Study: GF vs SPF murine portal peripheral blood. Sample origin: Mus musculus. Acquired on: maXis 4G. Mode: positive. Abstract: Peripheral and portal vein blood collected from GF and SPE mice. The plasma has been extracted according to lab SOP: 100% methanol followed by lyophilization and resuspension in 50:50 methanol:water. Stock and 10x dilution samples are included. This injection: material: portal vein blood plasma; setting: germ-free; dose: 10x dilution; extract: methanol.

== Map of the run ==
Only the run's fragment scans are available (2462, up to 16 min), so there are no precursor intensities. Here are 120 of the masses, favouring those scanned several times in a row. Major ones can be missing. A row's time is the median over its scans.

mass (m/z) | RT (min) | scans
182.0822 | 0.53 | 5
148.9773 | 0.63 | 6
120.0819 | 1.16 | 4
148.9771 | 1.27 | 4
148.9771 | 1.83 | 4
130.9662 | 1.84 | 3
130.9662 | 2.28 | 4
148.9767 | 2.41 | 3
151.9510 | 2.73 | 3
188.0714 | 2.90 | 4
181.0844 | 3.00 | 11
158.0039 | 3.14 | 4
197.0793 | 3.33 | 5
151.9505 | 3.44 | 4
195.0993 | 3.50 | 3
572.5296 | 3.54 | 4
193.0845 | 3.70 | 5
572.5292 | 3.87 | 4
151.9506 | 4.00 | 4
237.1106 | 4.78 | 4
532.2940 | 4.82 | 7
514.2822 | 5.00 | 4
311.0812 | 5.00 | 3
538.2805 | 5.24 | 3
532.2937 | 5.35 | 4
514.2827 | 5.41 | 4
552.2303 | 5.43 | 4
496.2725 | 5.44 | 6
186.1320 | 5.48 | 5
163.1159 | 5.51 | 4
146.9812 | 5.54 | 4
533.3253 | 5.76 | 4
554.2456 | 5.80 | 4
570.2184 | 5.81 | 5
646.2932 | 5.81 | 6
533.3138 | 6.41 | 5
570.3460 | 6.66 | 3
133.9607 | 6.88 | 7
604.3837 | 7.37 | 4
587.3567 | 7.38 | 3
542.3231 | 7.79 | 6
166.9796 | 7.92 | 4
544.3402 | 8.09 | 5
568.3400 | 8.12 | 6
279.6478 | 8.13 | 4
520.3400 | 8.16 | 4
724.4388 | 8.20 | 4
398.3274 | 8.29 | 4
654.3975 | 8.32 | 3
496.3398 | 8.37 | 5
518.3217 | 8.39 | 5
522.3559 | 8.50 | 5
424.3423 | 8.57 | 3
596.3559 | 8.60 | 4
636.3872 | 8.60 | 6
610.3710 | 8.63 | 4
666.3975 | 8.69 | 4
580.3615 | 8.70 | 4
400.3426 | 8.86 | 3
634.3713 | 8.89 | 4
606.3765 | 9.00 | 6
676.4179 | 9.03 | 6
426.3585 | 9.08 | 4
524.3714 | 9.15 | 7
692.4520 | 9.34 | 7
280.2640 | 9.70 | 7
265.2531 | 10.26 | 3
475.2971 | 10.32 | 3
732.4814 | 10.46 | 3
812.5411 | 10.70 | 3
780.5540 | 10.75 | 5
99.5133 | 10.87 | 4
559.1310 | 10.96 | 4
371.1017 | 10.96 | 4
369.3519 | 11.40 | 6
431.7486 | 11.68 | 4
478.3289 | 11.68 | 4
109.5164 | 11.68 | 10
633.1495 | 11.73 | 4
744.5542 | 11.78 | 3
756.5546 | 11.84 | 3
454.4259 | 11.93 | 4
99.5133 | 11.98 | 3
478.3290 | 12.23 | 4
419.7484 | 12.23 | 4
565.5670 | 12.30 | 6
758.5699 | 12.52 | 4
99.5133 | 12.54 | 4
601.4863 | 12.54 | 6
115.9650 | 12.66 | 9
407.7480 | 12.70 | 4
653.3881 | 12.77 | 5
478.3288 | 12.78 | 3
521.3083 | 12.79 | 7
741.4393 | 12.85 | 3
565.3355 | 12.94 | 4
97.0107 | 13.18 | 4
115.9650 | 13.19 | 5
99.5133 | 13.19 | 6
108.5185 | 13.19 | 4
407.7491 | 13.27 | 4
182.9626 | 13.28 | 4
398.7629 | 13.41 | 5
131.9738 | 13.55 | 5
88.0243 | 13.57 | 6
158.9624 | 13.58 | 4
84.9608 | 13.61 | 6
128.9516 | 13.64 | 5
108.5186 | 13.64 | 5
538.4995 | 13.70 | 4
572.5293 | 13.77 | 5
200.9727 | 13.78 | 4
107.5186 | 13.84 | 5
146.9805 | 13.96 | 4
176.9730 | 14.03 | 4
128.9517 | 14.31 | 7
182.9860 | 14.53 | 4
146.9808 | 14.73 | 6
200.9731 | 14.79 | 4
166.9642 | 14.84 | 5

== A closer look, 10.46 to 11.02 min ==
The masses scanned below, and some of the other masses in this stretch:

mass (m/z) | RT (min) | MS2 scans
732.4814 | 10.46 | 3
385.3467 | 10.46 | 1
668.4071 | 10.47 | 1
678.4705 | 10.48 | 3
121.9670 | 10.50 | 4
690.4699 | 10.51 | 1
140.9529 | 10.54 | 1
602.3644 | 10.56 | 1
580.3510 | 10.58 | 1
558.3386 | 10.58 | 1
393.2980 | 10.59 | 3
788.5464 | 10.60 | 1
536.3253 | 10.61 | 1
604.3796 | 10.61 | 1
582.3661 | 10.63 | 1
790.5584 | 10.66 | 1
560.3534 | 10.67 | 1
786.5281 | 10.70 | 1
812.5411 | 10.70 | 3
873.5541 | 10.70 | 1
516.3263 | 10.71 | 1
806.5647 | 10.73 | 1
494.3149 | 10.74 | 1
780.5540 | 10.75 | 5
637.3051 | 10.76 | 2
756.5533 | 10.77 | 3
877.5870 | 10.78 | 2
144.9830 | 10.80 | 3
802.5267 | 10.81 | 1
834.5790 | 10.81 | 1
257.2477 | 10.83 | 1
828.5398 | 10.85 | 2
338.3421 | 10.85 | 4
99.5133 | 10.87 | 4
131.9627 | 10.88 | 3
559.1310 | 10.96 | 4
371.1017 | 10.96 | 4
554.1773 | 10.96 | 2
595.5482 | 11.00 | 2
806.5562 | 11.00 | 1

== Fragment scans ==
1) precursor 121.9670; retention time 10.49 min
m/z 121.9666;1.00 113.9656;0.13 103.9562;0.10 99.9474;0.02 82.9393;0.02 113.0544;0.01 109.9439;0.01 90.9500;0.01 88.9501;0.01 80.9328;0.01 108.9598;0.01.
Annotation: Reads as inorganic or metal-containing ion. Estimated probability 0.80.

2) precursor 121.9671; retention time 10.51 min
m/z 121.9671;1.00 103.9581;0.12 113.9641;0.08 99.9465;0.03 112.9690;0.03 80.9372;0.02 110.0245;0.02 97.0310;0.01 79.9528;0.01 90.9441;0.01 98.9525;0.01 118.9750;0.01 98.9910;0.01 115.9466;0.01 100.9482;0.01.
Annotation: Reads as inorganic or metal-containing ion. This scan alone may not settle the call. Estimated probability 0.78.

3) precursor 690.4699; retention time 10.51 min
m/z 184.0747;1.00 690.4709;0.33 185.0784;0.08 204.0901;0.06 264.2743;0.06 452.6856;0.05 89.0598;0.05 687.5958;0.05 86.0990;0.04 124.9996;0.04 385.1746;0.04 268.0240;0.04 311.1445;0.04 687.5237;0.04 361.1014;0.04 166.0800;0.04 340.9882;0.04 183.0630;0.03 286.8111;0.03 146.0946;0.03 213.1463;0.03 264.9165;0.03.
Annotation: Best ion formula, uncertain: C36H69NO9P+. Estimated probability 0.75. Class: Glycerophospholipids.
Peak formulas, by exact mass:
  124.9996 C2H6O4P+
  184.0747 C5H15NO4P+
  690.4709 precursor

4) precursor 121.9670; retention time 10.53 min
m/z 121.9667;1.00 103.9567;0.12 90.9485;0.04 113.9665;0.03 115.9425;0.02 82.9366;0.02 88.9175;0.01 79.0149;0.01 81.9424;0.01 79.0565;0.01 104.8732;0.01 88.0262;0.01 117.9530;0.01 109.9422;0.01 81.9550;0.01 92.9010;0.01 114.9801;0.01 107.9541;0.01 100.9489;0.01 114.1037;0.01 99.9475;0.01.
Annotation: Reads as inorganic or metal-containing ion. This scan alone may not settle the call. Estimated probability 0.78.

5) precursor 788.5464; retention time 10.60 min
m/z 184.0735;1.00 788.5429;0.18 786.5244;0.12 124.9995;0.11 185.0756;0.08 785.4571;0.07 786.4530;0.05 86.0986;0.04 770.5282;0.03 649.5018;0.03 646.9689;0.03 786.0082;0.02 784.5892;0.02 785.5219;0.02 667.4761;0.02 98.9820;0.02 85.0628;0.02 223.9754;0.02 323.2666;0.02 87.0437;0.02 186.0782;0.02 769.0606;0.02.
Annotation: C42H79NO10P+; most likely C42H78NO10P as [M+H]+. No structure assigned. Estimated probability 0.82. Class: Glycerophospholipids.
Peak formulas, by exact mass:
  124.9995 C2H6O4P+
  184.0735 C5H15NO4P+
  788.5429 precursor

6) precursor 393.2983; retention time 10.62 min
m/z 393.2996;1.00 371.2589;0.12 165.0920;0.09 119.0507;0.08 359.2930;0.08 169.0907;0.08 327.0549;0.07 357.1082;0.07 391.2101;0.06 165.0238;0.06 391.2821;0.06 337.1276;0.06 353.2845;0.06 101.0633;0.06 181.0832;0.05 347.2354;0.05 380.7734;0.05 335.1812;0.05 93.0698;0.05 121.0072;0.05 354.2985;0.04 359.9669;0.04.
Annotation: Best ion formula, uncertain: C22H42NaO4+. Another ion of the same compound would help confirm this.

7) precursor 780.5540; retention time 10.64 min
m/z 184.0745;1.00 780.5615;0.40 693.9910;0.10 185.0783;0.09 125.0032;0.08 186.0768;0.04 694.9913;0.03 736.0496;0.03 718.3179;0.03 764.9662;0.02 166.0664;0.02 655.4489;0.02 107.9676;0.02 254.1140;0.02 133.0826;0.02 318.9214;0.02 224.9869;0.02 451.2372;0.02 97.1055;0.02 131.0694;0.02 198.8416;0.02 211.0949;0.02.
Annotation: phosphatidylcholine; PC 36:5; C44H78NO8P; [M+H]+. Sum composition; the individual chains are not resolved.
Peak formulas, by exact mass:
  184.0745 C5H15NO4P+
  780.5615 precursor

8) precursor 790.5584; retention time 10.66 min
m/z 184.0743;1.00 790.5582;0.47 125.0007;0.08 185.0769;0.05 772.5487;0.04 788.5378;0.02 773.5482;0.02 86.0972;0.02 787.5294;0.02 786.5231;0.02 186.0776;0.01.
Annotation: C42H81NO10P+; most likely C42H80NO10P as [M+H]+. No structure assigned. Estimated probability 0.94.
Peak formulas, by exact mass:
  125.0007 C2H6O4P+
  184.0743 C5H15NO4P+
  772.5487 C42H79NO9P+ loss of H2O
  790.5582 precursor

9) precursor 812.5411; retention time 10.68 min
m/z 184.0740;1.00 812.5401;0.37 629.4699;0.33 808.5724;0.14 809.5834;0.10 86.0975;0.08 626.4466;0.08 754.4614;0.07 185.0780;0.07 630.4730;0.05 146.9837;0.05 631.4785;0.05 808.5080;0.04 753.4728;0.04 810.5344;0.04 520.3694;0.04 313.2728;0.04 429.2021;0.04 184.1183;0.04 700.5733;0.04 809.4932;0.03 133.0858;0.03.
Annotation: Elutes with scan 8, and the two masses fit one molecule, C42H80NO10P, as [M+H]+ there and [M+Na]+ here. The ion is then C42H80NNaO10P+.
Peak formulas, by exact mass:
  86.0975 C5H12N+
  753.4728 C39H71NaO10P+ loss of C3H9N
  754.4614 C38H70NNaO10P+ loss of C4H10
  812.5401 precursor

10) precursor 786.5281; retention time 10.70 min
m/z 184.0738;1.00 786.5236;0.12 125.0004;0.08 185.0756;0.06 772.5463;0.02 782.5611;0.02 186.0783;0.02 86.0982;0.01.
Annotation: Best ion formula, uncertain: C42H77NO10P+. Estimated probability 0.79.
Peak formulas, by exact mass:
  125.0004 C2H6O4P+
  184.0738 C5H15NO4P+
  786.5236 precursor

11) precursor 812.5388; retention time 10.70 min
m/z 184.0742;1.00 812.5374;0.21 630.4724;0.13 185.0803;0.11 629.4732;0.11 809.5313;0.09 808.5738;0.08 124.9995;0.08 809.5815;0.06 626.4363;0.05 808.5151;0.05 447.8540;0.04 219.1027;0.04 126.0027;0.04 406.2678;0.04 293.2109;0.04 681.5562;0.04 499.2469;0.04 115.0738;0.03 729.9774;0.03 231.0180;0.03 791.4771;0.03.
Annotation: Elutes with scan 8, and the two masses fit one molecule, C42H80NO10P, as [M+H]+ there and [M+Na]+ here. So this ion is probably C42H80NNaO10P+.
Peak formulas, by exact mass:
  219.1027 C13H15O3+
  812.5374 precursor

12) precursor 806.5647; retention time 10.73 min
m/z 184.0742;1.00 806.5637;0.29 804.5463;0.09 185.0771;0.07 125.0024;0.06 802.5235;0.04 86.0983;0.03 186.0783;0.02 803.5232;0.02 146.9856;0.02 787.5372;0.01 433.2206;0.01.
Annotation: Lipid: PC 38:6 (C46H80NO8P, [M+H]+).
Peak formulas, by exact mass:
  184.0742 C5H15NO4P+
  806.5637 precursor

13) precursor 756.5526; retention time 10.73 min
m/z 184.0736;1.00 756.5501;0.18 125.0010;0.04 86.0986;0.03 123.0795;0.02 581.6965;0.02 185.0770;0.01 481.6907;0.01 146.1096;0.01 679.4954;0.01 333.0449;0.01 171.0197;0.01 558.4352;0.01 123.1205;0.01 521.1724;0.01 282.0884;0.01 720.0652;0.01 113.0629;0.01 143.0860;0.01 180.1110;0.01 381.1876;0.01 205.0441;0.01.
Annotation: [M+H]+ of PC 34:3, C42H78NO8P (rule-based lipid annotation). Sum composition; the individual chains are not resolved.
Peak formulas, by exact mass:
  125.0010 C2H6O4P+
  184.0736 C5H15NO4P+
  756.5501 precursor

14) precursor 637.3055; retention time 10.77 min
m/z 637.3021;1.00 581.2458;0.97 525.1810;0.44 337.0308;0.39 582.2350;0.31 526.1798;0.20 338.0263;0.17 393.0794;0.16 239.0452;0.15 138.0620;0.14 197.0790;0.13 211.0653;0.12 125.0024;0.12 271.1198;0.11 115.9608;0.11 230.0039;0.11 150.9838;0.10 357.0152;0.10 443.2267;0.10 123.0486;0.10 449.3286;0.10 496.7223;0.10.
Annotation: Precursor loses C4H8 to 581.2458.

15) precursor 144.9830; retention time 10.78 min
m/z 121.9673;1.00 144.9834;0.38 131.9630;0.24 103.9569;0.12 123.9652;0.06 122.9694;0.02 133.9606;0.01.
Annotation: Best ion formula, uncertain: C5H2N2NaS+. The call may need more than this one scan. Much of the strong signal is not assigned to this ion.

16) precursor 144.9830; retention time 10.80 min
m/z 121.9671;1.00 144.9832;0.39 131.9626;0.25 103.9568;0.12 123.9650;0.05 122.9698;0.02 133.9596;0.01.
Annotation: Best ion formula, uncertain: C5H2N2NaS+. The call may need more than this one scan. Much of the strong signal is not assigned to this ion.

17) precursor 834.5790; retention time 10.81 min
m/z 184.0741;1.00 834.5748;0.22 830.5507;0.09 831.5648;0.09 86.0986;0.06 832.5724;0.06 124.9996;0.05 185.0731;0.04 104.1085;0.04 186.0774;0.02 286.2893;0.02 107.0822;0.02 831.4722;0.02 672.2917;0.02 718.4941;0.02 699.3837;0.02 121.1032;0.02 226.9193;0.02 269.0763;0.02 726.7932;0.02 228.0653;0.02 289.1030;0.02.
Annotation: Likely the lipid PC 36:2;O3 (C44H84NO11P, [M+H]+). Estimated probability 0.72.
Peak formulas, by exact mass:
  104.1085 C5H14NO+
  124.9996 C2H6O4P+
  184.0741 C5H15NO4P+

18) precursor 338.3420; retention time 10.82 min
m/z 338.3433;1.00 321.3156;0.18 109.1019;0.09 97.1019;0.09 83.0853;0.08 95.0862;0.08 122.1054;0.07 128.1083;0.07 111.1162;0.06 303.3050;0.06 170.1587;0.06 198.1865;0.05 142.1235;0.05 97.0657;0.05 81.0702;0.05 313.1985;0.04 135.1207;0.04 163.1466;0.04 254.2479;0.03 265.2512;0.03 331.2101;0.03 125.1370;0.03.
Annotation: Tentatively the lipid FA 22:1 amide (C22H43NO, [M+H]+). Estimated probability 0.61.
Peak formulas, by exact mass:
  81.0702 C6H9+
  83.0853 C6H11+
  95.0862 C7H11+
  97.0657 C6H9O+
  97.1019 C7H13+
  109.1019 C8H13+
  128.1083 C7H14NO+
  142.1235 C8H16NO+ loss of C14H28
  198.1865 C12H24NO+ loss of C10H20
  254.2479 C16H32NO+ loss of C6H12
  303.3050 C22H39+ loss of H2O + NH3
  321.3156 C22H41O+ loss of NH3
  338.3433 precursor

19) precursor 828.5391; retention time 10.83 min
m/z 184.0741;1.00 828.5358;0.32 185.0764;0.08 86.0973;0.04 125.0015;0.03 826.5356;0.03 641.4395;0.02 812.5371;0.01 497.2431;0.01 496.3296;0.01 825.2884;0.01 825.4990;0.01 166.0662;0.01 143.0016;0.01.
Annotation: Best ion formula, uncertain: C44H79NO11P+. Estimated probability 0.82.
Peak formulas, by exact mass:
  86.0973 C5H12N+
  184.0741 C5H15NO4P+
  828.5358 precursor

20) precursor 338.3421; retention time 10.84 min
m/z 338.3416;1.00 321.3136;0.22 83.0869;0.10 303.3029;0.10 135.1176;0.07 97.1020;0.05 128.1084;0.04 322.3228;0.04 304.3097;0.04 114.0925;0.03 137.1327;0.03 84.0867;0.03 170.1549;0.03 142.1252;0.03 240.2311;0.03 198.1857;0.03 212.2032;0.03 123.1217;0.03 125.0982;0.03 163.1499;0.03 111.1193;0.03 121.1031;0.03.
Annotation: The ion is C22H44NO+.

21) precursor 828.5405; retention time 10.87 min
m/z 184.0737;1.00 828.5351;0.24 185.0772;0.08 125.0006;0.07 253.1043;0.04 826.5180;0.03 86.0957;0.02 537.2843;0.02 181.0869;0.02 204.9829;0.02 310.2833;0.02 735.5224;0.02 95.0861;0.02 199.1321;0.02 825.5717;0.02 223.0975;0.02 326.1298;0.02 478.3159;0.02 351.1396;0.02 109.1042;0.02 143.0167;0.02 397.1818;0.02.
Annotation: C44H79NO11P+; most likely C44H78NO11P as [M+H]+. No structure assigned. Estimated probability 0.72. Class: Glycerophospholipids.
Structure candidates for C44H78NO11P [M+H]+, most likely first:
  CCCCCC=CCC1C(=CC2OC2CCCC(=O)OC(COC(=O)CCCCCCCCCCCCCCC)COP(=O)([O-])OCC[N+](C)(C)C)C(=O)CC1O, p=0.41
  CCCCCCC=CCCCCCCCC(=O)OCC(COP(=O)([O-])OCC[N+](C)(C)C)OC(=O)CCCC=CCC1C(=O)CC(O)C1C=CC(O)CCCCC, p=0.03
  something else, p=0.56
Peak formulas, by exact mass:
  125.0006 C2H6O4P+
  184.0737 C5H15NO4P+
  828.5351 precursor

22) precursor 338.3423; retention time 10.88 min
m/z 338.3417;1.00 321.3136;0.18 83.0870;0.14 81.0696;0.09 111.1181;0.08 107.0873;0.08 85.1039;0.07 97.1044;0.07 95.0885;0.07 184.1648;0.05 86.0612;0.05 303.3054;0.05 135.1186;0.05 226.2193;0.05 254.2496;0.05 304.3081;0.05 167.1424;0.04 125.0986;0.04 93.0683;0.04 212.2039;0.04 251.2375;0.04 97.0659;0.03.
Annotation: The ion is C22H44NO+. This scan alone may not settle the call.

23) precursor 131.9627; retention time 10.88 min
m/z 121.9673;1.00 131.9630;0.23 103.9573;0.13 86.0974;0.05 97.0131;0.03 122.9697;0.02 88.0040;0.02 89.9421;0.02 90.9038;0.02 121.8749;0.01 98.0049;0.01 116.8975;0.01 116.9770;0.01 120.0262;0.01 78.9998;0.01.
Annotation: Reads as inorganic or metal-containing ion. Estimated probability 0.80.

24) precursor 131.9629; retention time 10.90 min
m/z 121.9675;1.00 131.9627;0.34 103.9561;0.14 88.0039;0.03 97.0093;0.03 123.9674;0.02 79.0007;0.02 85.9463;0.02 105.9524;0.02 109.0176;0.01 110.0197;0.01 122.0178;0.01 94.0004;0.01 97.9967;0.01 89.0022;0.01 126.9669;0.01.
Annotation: Reads as inorganic or metal-containing ion. Estimated probability 0.80.

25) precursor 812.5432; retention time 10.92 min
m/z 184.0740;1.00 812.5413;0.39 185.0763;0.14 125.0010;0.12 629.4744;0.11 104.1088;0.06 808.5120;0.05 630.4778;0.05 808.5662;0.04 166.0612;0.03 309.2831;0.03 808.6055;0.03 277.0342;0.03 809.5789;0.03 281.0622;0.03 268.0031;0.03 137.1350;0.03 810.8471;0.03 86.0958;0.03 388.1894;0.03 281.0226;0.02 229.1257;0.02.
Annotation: This mass peaks at the same time as that of scan 8, and the two masses fit one molecule, C42H80NO10P, as [M+H]+ there and [M+Na]+ here. Going by this scan only: Likely the lipid PC 36:5;O2 (C44H78NO10P, [M+H]+). Estimated probability 0.75.
Peak formulas, by exact mass:
  125.0010 C2H6O4P+
  184.0740 C5H15NO4P+
  812.5413 precursor

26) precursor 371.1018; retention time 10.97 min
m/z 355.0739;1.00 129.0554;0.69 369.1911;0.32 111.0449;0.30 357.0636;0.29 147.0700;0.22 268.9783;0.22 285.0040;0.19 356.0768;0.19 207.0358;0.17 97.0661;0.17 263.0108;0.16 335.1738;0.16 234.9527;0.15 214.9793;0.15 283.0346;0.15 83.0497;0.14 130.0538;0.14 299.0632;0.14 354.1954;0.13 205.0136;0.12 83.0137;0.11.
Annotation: Reads as siloxane background ion. This scan alone may not settle the call. Estimated probability 0.93.

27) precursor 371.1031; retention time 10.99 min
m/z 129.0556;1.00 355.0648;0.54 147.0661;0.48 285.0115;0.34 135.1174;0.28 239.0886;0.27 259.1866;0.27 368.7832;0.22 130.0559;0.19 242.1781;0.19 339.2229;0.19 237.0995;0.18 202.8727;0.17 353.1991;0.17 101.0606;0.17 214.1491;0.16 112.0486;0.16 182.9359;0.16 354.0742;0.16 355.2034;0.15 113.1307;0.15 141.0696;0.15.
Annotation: Reads as siloxane background ion. This scan alone may not settle the call. Estimated probability 0.84.

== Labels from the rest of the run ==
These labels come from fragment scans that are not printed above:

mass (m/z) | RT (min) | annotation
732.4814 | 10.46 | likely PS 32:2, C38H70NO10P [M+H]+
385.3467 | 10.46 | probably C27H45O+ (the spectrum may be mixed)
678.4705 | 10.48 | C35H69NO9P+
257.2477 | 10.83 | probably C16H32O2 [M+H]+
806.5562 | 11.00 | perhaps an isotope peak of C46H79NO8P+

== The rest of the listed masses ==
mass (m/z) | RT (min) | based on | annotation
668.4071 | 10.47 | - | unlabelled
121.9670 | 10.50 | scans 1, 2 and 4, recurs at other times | probably an inorganic or metal-containing ion (perhaps background, or a peak's tail)
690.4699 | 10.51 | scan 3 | tentatively C36H69NO9P+
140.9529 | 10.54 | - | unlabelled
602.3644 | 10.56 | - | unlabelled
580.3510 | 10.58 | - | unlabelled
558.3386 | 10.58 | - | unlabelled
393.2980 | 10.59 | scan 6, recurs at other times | tentatively C22H42NaO4+ (perhaps background, or a peak's tail)
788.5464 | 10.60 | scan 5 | probably C42H78NO10P [M+H]+
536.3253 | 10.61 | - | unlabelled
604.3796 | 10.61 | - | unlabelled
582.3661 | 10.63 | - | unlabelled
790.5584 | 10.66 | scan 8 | probably C42H80NO10P [M+H]+
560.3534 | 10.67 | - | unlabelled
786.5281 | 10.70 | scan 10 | tentatively C42H77NO10P+
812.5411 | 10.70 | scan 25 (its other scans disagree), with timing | likely PC 36:5;O2, C44H78NO10P [M+H]+, though it may just be [M+Na]+ of the molecule that gives 790.5584 (C42H80NO10P)
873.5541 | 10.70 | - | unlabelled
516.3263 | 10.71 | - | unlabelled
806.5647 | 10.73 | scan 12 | PC 38:6, C46H80NO8P [M+H]+
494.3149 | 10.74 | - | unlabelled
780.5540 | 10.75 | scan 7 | PC 36:5, C44H78NO8P [M+H]+
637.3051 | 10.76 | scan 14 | unlabelled
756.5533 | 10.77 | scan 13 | PC 34:3, C42H78NO8P [M+H]+
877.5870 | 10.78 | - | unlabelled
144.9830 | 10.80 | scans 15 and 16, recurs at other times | tentatively C5H2N2NaS+ (the spectrum may be mixed) (perhaps background, or a peak's tail)
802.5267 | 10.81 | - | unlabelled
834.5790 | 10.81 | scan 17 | likely PC 36:2;O3, C44H84NO11P [M+H]+
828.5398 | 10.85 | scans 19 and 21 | probably C44H78NO11P [M+H]+
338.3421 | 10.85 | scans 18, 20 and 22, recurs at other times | tentatively FA 22:1 amide, C22H43NO [M+H]+, usually a lab contaminant (perhaps background, or a peak's tail)
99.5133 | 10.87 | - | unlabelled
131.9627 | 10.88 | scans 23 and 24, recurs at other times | probably an inorganic or metal-containing ion (perhaps background, or a peak's tail)
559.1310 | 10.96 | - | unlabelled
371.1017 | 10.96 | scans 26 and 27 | probably a siloxane background ion
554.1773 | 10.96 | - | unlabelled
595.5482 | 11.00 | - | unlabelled